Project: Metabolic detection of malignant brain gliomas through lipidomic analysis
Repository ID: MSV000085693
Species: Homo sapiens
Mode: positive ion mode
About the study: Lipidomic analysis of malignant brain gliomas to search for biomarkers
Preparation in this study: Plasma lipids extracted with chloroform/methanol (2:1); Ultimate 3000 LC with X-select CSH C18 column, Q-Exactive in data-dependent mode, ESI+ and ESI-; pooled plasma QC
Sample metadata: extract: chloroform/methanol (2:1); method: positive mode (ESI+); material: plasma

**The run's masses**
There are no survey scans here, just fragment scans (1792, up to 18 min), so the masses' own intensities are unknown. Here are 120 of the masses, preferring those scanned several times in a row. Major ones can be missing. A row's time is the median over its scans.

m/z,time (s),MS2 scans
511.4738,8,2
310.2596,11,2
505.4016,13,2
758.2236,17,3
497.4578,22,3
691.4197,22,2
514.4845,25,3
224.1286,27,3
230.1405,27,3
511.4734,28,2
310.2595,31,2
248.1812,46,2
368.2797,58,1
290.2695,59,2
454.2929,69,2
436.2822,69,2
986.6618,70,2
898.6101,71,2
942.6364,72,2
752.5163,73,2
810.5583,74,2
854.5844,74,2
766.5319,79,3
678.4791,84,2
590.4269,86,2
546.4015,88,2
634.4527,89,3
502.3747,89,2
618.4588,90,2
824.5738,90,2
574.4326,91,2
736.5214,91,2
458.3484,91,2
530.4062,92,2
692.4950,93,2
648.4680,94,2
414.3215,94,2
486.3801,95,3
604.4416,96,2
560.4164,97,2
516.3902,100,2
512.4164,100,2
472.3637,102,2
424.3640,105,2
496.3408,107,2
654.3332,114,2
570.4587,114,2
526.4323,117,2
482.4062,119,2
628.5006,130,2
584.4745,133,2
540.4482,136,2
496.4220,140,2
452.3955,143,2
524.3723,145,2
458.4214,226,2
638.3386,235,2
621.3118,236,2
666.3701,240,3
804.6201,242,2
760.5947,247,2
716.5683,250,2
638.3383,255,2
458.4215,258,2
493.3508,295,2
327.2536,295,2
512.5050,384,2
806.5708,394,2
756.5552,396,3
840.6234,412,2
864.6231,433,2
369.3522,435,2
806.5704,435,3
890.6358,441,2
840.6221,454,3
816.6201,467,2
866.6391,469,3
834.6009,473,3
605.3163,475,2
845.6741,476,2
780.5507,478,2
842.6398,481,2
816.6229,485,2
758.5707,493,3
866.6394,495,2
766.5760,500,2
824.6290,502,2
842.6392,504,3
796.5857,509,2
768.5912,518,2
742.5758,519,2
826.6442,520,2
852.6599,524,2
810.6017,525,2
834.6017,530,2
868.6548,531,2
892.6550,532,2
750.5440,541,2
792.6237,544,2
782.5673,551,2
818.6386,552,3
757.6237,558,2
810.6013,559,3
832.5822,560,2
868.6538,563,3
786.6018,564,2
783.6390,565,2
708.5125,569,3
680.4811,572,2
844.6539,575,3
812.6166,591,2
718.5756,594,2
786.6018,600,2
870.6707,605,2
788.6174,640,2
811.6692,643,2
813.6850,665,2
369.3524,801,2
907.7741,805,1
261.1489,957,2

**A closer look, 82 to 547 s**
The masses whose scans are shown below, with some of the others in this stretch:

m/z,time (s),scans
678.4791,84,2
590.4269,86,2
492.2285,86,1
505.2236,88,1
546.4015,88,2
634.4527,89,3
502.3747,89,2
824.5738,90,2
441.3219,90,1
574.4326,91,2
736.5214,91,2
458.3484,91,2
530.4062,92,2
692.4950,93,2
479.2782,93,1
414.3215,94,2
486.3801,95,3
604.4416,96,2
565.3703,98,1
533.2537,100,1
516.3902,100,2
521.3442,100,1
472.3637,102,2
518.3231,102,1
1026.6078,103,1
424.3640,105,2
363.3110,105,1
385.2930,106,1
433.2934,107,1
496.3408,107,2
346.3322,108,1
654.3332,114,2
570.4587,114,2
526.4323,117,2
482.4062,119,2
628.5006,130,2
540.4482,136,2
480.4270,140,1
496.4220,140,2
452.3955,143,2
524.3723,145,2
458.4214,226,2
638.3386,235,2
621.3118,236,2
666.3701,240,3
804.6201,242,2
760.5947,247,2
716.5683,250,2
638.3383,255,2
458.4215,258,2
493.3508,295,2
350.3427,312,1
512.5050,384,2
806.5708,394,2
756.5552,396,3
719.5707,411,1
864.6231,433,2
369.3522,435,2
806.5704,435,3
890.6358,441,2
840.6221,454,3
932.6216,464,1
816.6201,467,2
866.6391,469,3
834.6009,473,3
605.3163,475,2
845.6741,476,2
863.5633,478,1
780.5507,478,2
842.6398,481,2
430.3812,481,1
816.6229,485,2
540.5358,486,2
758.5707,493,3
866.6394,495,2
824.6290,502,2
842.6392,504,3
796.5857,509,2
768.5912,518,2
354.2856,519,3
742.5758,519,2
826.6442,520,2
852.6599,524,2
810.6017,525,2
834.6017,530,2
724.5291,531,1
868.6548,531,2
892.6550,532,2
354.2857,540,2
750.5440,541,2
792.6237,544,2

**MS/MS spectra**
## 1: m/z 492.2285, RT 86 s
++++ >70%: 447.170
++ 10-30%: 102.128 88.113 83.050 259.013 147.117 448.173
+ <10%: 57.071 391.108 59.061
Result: Fragments with one fitting formula: 102.128 C6H16N+, 88.113 C5H14N+.

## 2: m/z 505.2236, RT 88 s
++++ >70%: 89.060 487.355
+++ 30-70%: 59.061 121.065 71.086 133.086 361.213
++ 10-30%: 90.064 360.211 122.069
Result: Fragments with one fitting formula: 133.086 C6H13O3+, 121.065 C8H9O+, 89.060 C4H9O2+, 71.086 C5H11+. Commonly read as 133.086 (polyethylene glycol unit), 89.060 (polyethylene glycol unit), though other structures fit.

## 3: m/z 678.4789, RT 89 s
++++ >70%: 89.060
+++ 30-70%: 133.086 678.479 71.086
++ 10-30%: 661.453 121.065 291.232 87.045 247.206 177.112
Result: Ion C35H68NO11+, likely [M+NH4]+ of C35H64O11; structure open. (p = 0.96).
Annotated peaks:
  71.086 = C5H11+
  87.045 = C4H7O2+
  89.060 = C4H9O2+
  121.065 = C8H9O+
  133.086 = C6H13O3+
  177.112 = C8H17O4+
  678.479 = C35H68NO11+ (precursor)
Structure candidates for C35H64O11 [M+NH4]+, most likely first:
  29% CCCCCCCCCc1ccc(OCCOCCOCCOCCOCCOCCOCCOCCOCCOCCO)cc1
  14% CCCCCCC(C)(C)c1ccc(OCCOCCOCCOCCOCCOCCOCCOCCOCCOCCO)cc1
  6% CC(C)C(C)CC(C)(C)c1ccc(OCCOCCOCCOCCOCCOCCOCCOCCOCCOCCO)cc1
  3% CC(C)CCCCCCc1ccc(OCCOCCOCCOCCOCCOCCOCCOCCOCCOCCO)cc1
  48% not listed

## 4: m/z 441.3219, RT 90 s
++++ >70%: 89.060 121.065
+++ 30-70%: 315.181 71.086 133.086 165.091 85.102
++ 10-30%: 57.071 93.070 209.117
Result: [M+H]+ of C25H44O6; a weak lead is CCCCCCC(C)(C)c1ccc(OCCOCCOCCOCCOCCO)cc1 or something close to it. (p = 0.51). Class: Benzene and substituted derivatives.
Annotated peaks:
  57.071 = C4H9+
  71.086 = C5H11+
  85.102 = C6H13+
  93.070 = C7H9+
  121.065 = C8H9O+
  165.091 = C10H13O2+
  209.117 = C12H17O3+
Structure candidates for C25H44O6 [M+H]+, most likely first:
  19% CCCCCCC(C)(C)c1ccc(OCCOCCOCCOCCOCCO)cc1
  13% CCCCCCCCCc1ccc(OCCOCCOCCOCCOCCO)cc1
  68% not listed

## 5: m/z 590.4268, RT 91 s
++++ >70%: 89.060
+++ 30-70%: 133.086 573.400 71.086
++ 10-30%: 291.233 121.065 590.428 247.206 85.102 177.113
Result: [M+NH4]+ of C31H56O9; a weak lead is CCCCCCCCCc1ccc(OCCOCCOCCOCCOCCOCCOCCOCCO)cc1 or something close to it. (p = 0.53). Class: Phenol ethers.
Annotated peaks:
  71.086 = C5H11+
  85.102 = C6H13+
  121.065 = C8H9O+
  247.206 = C17H27O+
  291.233 = C19H31O2+
  590.428 = C31H60NO9+ (precursor)
Structure candidates for C31H56O9 [M+NH4]+, most likely first:
  42% CCCCCCCCCc1ccc(OCCOCCOCCOCCOCCOCCOCCOCCO)cc1
  7% CCCCCCC(C)(C)c1ccc(OCCOCCOCCOCCOCCOCCOCCOCCO)cc1
  3% CCC(C)CCC(CC)c1ccc(OCCOCCOCCOCCOCCOCCOCCOCCO)cc1
  48% not listed

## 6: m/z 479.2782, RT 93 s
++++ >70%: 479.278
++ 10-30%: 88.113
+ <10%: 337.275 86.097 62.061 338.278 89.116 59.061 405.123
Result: Comes out with scan 4, and together they fit one molecule, C25H44O6, as [M+H]+ there and [M+K]+ here. That would make the ion C25H44KO6+.

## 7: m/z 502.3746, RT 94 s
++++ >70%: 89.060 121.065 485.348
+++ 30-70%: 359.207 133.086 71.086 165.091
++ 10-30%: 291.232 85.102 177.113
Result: Ion C27H52NO7+, likely [M+NH4]+ of C27H48O7; structure open. (p = 0.98). Class: Benzene and substituted derivatives.
Annotated peaks:
  71.086 = C5H11+
  85.102 = C6H13+
  121.065 = C8H9O+
  165.091 = C10H13O2+
  485.348 = C27H49O7+ (loss of NH3)
Structure candidates for C27H48O7 [M+NH4]+, most likely first:
  21% CCCCCCC(C)(C)c1ccc(OCCOCCOCCOCCOCCOCCO)cc1
  14% CCCCCCCCCc1ccc(OCCOCCOCCOCCOCCOCCO)cc1
  65% not listed

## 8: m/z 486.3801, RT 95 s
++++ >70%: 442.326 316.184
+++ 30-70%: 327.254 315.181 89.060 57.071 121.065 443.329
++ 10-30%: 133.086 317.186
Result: Ion C27H52NO6+, likely [M+NH4]+ of C27H48O6; structure open. A better scan would help confirm this. (p = 0.77).
Annotated peaks:
  57.071 = C4H9+
  121.065 = C8H9O+
  315.181 = C16H27O6+ (loss of C11H25N)
  327.254 = C19H35O4+ (loss of C8H17NO2)

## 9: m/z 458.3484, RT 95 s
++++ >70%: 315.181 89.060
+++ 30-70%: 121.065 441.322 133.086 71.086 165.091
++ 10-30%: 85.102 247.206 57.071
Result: Appears at about the same time as scan 4, and together they fit one molecule, C25H44O6, as [M+H]+ there and [M+NH4]+ here. That would make the ion C25H48NO6+.
Annotated peaks:
  57.071 = C4H9+
  71.086 = C5H11+
  85.102 = C6H13+
  121.065 = C8H9O+
  165.091 = C10H13O2+
  247.206 = C17H27O+
  441.322 = C25H45O6+ (loss of NH3)

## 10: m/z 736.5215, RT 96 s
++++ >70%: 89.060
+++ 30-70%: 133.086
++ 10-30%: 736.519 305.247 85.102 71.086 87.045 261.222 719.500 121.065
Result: Ion C38H74NO12+, likely [M+NH4]+ of C38H70O12; structure open. (p = 0.80). Class: Phenol ethers.
Annotated peaks:
  71.086 = C5H11+
  85.102 = C6H13+
  87.045 = C4H7O2+
  89.060 = C4H9O2+
  121.065 = C8H9O+
  133.086 = C6H13O3+
  261.222 = C18H29O+
  736.519 = C38H74NO12+ (precursor)
Structure candidates for C38H70O12 [M+NH4]+, most likely first:
  12% CCCCCCCCCCc1ccc(OCCOCCOCCOCCOCCOCCOCCOCCOCCOCCOCCO)cc1 (in silico)
  88% not listed

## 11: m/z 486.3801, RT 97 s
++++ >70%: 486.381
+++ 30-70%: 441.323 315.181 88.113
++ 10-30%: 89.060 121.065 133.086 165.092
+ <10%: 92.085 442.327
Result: Ion formula probably C27H52NO6+. (p = 0.70).
Annotated peaks:
  121.065 = C8H9O+
  165.092 = C10H13O2+
  315.181 = C16H27O6+ (loss of C11H25N)
  441.323 = C25H45O6+ (loss of C2H7N)
  486.381 = C27H52NO6+ (precursor)

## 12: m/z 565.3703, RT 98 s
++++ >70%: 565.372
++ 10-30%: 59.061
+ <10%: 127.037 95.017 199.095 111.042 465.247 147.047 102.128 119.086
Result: Ion formula probably C30H54NaO8+.

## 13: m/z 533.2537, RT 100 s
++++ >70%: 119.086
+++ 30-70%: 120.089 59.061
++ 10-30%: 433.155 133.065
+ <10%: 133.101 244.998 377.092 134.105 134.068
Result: Fragments with one fitting formula: 133.101 C10H13+, 133.065 C9H9O+, 119.086 C9H11+.

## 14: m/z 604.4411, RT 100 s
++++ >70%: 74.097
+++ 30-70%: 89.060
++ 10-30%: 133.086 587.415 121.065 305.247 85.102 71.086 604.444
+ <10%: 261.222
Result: Ion formula probably C32H62NO9+. (p = 0.79).
Annotated peaks:
  71.086 = C5H11+
  85.102 = C6H13+
  121.065 = C8H9O+
  261.222 = C18H29O+
  604.444 = C32H62NO9+ (precursor)

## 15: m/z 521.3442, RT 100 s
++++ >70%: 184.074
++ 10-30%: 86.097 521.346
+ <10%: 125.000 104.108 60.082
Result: Tentatively the lipid LPC 18:2 (C26H50NO7P, [M+H]+). The selected precursor is its M+1 isotope peak. (p = 0.52)

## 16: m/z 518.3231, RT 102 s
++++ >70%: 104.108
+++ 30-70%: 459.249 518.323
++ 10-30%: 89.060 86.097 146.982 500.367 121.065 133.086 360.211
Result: Likely the lipid LPC 16:0 (C24H50NO7P, [M+Na]+). (p = 0.87).
Annotated peaks:
  86.097 = C5H12N+
  104.108 = C5H14NO+
  121.065 = C8H9O+
  146.982 = C2H5NaO4P+
  518.323 = C24H50NNaO7P+ (precursor)

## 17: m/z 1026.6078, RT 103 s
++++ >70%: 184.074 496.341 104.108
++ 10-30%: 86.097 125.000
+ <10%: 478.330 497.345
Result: Fragments with one fitting formula: 104.108 C5H14NO+, 86.097 C5H12N+. Commonly read as 104.108 (choline), though other structures fit.

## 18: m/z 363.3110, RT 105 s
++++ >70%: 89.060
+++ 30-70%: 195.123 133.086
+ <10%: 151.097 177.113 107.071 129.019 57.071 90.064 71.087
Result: [M+H]+ of C20H42O5; a weak lead is 3,6,9,12-Tetraoxatetracosan-1-ol, CCCCCCCCCCCCOCCOCCOCCOCCO or something close to it. (p = 0.50).
Annotated peaks:
  107.071 = C4H11O3+
  151.097 = C6H15O4+
  195.123 = C8H19O5+ (loss of C12H24)

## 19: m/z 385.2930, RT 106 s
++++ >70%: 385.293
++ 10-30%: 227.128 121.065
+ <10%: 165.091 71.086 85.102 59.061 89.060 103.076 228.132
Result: Appears at about the same time as scan 18, and the two masses fit one molecule, C20H42O5, as [M+H]+ there and [M+Na]+ here. The ion is then C20H42NaO5+.
Annotated peaks:
  71.086 = C5H11+
  85.102 = C6H13+
  103.076 = C5H11O2+
  121.065 = C8H9O+
  385.293 = C20H42NaO5+ (precursor)

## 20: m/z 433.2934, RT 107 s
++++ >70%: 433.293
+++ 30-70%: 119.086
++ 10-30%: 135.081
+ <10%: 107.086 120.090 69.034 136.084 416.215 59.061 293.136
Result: Ion C24H42NaO5+, likely [M+Na]+ of C24H42O5; structure open. This ion alone may not settle the call. (p = 0.86).
Annotated peaks:
  69.034 = C4H5O+
  107.086 = C8H11+
  119.086 = C9H11+
  135.081 = C9H11O+
  433.293 = C24H42NaO5+ (precursor)

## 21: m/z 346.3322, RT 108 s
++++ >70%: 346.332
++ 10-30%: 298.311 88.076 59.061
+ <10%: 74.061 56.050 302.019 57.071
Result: Composition C20H44NO3+; not identified further.

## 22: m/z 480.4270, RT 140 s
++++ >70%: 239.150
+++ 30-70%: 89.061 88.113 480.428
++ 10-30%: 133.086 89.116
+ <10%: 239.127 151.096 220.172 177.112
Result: Ion formula probably C26H58NO6+. (p = 0.80).
Annotated peaks:
  239.150 = C10H23O6+
  480.428 = C26H58NO6+ (precursor)

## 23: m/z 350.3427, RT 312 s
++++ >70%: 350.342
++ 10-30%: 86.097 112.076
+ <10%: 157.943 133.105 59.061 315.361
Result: Ion C23H44NO+, likely [M+H]+ of C23H43NO; structure open. (p = 0.86).
Annotated peaks:
  86.097 = C5H12N+
  112.076 = C6H10NO+
  350.342 = C23H44NO+ (precursor)

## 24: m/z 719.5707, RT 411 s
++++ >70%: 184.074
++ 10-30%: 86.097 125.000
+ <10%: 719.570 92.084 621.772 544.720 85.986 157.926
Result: Ion C39H80N2O7P+, likely [M+H]+ of C39H79N2O7P; structure open. (p = 0.85).
Annotated peaks:
  86.097 = C5H12N+
  125.000 = C2H6O4P+
  184.074 = C5H15NO4P+
  719.570 = C39H80N2O7P+ (precursor)

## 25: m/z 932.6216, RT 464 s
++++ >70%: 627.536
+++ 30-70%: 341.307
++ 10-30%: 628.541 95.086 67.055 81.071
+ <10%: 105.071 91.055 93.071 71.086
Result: Fragments with one fitting formula: 105.071 C8H9+, 95.086 C7H11+, 93.071 C7H9+, 91.055 C7H7+, 81.071 C6H9+, 71.086 C5H11+.

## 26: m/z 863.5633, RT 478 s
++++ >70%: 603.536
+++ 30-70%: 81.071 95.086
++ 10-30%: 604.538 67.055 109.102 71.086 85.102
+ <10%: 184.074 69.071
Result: Composition C45H84O13P+; not identified further. (p = 0.95). Class: Glycerophospholipids.
Annotated peaks:
  67.055 = C5H7+
  69.071 = C5H9+
  71.086 = C5H11+
  81.071 = C6H9+
  85.102 = C6H13+
  95.086 = C7H11+
  109.102 = C8H13+

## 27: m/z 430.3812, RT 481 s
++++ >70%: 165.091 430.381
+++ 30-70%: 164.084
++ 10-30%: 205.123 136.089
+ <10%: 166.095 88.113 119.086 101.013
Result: Formula candidates: C25H53NO2P+, score 0.10.

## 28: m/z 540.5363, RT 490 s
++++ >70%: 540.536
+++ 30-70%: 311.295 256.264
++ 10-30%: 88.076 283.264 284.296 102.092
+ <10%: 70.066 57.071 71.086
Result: Composition C34H70NO3+; not identified further. (p = 0.99).
Annotated peaks:
  57.071 = C4H9+
  70.066 = C4H8N+
  71.086 = C5H11+
  88.076 = C4H10NO+
  102.092 = C5H12NO+
  256.264 = C16H34NO+
  283.264 = C18H35O2+
  284.296 = C18H38NO+
  540.536 = C34H70NO3+ (precursor)

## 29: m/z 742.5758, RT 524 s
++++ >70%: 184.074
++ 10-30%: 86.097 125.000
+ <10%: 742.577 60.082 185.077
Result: Level 3: PC O-34:3 | C42H80NO7P | [M+H]+.
Annotated peaks:
  86.097 = C5H12N+
  125.000 = C2H6O4P+
  184.074 = C5H15NO4P+
  742.577 = C42H81NO7P+ (precursor)

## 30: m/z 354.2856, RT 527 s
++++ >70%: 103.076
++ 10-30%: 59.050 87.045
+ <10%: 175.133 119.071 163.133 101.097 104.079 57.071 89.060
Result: Ion C17H40NO6+, likely [M+NH4]+ of C17H36O6; structure open. (p = 0.95). Class: Organooxygen compounds.
Annotated peaks:
  59.050 = C3H7O+
  87.045 = C4H7O2+
  103.076 = C5H11O2+
  119.071 = C5H11O3+
  175.133 = C9H19O3+
Structure candidates for C17H36O6 [M+NH4]+, most likely first:
  42% CCCCOCCOCCOCOCCOCCOCCCC
  58% not listed

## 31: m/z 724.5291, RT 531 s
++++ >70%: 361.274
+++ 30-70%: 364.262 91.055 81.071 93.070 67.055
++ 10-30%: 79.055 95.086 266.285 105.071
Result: Composition C41H75NO7P+; not identified further. (p = 1.00). Class: Glycerophospholipids.
Annotated peaks:
  67.055 = C5H7+
  79.055 = C6H7+
  81.071 = C6H9+
  91.055 = C7H7+
  93.070 = C7H9+
  95.086 = C7H11+
  105.071 = C8H9+
  364.262 = C22H36O4+•

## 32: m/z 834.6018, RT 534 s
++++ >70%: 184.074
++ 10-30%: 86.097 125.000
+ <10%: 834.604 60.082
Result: Fragments are those of a phosphatidylcholine. Mass fits PC 40:6, C48H84NO8P, as [M+H]+.
Annotated peaks:
  86.097 = C5H12N+
  125.000 = C2H6O4P+
  184.074 = C5H15NO4P+
  834.604 = C48H85NO8P+ (precursor)

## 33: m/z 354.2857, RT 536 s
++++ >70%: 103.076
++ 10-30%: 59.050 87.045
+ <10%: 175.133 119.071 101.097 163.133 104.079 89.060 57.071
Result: Ion C17H40NO6+, likely [M+NH4]+ of C17H36O6; structure open. (p = 0.95). Class: Organooxygen compounds.
Annotated peaks:
  59.050 = C3H7O+
  87.045 = C4H7O2+
  103.076 = C5H11O2+
  175.133 = C9H19O3+
Structure candidates for C17H36O6 [M+NH4]+, most likely first:
  42% CCCCOCCOCCOCOCCOCCOCCCC
  58% not listed

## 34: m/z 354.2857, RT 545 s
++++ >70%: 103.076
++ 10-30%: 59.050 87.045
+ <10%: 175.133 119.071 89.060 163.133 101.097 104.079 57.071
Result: Ion C17H40NO6+, likely [M+NH4]+ of C17H36O6; structure open. (p = 0.95). Class: Organooxygen compounds.
Annotated peaks:
  59.050 = C3H7O+
  87.045 = C4H7O2+
  103.076 = C5H11O2+
  175.133 = C9H19O3+
Structure candidates for C17H36O6 [M+NH4]+, most likely first:
  42% CCCCOCCOCCOCOCCOCCOCCCC
  58% not listed

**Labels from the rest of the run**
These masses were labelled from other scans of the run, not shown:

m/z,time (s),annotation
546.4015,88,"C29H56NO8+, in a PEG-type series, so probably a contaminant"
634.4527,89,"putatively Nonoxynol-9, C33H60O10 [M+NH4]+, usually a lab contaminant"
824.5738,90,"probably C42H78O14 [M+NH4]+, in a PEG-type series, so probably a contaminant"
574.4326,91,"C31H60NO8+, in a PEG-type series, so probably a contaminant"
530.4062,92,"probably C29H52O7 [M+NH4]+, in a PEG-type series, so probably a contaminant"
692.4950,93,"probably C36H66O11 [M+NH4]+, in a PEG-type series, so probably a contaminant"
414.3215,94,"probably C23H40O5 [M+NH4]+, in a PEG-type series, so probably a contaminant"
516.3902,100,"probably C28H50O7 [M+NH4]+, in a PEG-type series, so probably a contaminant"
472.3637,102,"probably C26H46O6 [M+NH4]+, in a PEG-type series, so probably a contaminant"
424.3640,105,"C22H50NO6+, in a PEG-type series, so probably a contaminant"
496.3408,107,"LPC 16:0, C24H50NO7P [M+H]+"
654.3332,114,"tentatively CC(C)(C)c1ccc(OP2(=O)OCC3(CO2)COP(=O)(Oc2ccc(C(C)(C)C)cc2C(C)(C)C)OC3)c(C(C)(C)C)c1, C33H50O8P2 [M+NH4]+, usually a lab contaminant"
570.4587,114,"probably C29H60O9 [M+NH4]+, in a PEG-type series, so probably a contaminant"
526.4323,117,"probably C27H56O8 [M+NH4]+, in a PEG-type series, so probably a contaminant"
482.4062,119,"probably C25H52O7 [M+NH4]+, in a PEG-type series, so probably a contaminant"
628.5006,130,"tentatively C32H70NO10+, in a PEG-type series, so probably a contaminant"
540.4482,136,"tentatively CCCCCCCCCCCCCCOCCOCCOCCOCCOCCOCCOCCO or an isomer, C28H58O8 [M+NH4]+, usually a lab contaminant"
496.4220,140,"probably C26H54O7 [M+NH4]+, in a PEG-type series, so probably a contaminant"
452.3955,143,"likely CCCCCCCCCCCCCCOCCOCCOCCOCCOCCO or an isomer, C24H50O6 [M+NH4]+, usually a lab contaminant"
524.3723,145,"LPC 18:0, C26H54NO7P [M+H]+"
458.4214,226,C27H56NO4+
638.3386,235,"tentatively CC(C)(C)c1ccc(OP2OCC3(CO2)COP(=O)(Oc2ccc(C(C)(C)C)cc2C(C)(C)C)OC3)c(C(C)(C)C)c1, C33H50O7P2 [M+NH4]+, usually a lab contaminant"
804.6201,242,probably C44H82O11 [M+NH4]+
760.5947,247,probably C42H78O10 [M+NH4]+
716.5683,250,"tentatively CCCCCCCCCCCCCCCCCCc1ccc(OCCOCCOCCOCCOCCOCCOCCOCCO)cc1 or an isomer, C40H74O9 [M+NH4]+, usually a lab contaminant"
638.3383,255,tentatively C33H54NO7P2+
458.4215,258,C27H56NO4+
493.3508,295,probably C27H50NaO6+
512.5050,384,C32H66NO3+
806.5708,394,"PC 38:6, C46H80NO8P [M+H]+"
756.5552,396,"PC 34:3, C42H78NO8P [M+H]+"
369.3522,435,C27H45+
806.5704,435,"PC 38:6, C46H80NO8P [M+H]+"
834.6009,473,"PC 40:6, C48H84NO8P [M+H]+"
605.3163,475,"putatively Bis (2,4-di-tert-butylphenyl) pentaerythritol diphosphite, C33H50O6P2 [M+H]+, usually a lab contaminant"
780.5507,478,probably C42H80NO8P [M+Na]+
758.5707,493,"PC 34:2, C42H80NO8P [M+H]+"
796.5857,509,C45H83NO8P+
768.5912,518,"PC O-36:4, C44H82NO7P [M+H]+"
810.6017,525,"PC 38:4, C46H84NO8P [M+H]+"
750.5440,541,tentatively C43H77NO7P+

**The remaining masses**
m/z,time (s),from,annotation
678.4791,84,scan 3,"probably C35H64O11 [M+NH4]+, in a PEG-type series, so probably a contaminant"
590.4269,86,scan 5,"tentatively CCCCCCCCCc1ccc(OCCOCCOCCOCCOCCOCCOCCOCCO)cc1 or an isomer, C31H56O9 [M+NH4]+, usually a lab contaminant"
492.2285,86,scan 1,unknown
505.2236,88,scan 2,unknown
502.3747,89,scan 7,"probably C27H48O7 [M+NH4]+, in a PEG-type series, so probably a contaminant"
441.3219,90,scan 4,"tentatively CCCCCCC(C)(C)c1ccc(OCCOCCOCCOCCOCCO)cc1 or an isomer, C25H44O6 [M+H]+, usually a lab contaminant"
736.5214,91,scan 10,"probably C38H70O12 [M+NH4]+, in a PEG-type series, so probably a contaminant"
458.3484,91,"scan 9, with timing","probably [M+NH4]+ of the molecule that gives 441.3219 (tentatively CCCCCCC(C)(C)c1ccc(OCCOCCOCCOCCOCCO)cc1 or an isomer), usually a lab contaminant"
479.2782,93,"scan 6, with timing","probably [M+K]+ of the molecule that gives 441.3219 (tentatively CCCCCCC(C)(C)c1ccc(OCCOCCOCCOCCOCCO)cc1 or an isomer), usually a lab contaminant"
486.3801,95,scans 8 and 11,"probably C27H48O6 [M+NH4]+, in a PEG-type series, so probably a contaminant"
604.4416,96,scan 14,"tentatively C32H62NO9+, in a PEG-type series, so probably a contaminant"
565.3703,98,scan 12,tentatively C30H54NaO8+
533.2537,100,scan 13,unknown
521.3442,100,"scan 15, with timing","probably [M+Na]+ of the molecule that gives 516.3902 (C28H50O7), in a PEG-type series, so probably a contaminant"
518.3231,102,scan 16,"likely LPC 16:0, C24H50NO7P [M+Na]+"
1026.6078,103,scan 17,unknown
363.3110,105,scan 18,"tentatively 3,6,9,12-Tetraoxatetracosan-1-ol or an isomer, C20H42O5 [M+H]+, usually a lab contaminant"
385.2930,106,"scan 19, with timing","probably [M+Na]+ of the molecule that gives 363.3110 (tentatively 3,6,9,12-Tetraoxatetracosan-1-ol or an isomer), usually a lab contaminant"
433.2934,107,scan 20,probably C24H42O5 [M+Na]+
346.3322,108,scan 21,probably C20H44NO3+
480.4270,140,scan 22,tentatively C26H58NO6+
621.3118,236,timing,"probably [M+H]+ of the molecule that gives 638.3386 (C33H50O7P2), usually a lab contaminant"
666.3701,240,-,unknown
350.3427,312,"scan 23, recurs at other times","probably C23H43NO [M+H]+ (perhaps background, or a peak's tail)"
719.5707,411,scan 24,probably C39H79N2O7P [M+H]+
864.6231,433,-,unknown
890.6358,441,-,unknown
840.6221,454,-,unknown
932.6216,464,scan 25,unknown
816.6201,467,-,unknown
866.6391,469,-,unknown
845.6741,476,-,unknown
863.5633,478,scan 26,C45H84O13P+
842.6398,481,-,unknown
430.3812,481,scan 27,unknown
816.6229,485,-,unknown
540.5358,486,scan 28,C34H70NO3+
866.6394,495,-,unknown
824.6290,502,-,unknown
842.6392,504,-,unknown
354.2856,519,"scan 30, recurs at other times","probably C17H36O6 [M+NH4]+ (perhaps background, or a peak's tail)"
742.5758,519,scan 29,"PC O-34:3, C42H80NO7P [M+H]+"
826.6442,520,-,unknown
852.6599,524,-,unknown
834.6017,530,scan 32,"PC 40:6, C48H84NO8P [M+H]+"
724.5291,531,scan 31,C41H75NO7P+
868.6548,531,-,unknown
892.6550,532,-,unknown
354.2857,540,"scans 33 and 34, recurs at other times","probably C17H36O6 [M+NH4]+ (perhaps background, or a peak's tail)"
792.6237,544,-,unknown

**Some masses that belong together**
- At 90 s, 3 masses probably come from one molecule, tentatively CCCCCCC(C)(C)c1ccc(OCCOCCOCCOCCOCCO)cc1 or an isomer (C25H44O6), usually a lab contaminant: 441.3219 [M+H]+, 458.3484 [M+NH4]+ and 479.2782 [M+K]+.
- At 100 s, 2 masses probably come from one molecule, C28H50O7, in a PEG-type series, so probably a contaminant: 516.3902 [M+NH4]+ and 521.3442 [M+Na]+.
- At 105 s, 2 masses probably come from one molecule, tentatively 3,6,9,12-Tetraoxatetracosan-1-ol or an isomer (C20H42O5), usually a lab contaminant: 363.3110 [M+H]+ and 385.2930 [M+Na]+.
- At 235 s, 2 masses probably come from one molecule, tentatively CC(C)(C)c1ccc(OP2OCC3(CO2)COP(=O)(Oc2ccc(C(C)(C)C)cc2C(C)(C)C)OC3)c(C(C)(C)C)c1 (C33H50O7P2), usually a lab contaminant: 638.3386 [M+NH4]+ and 621.3118 [M+H]+.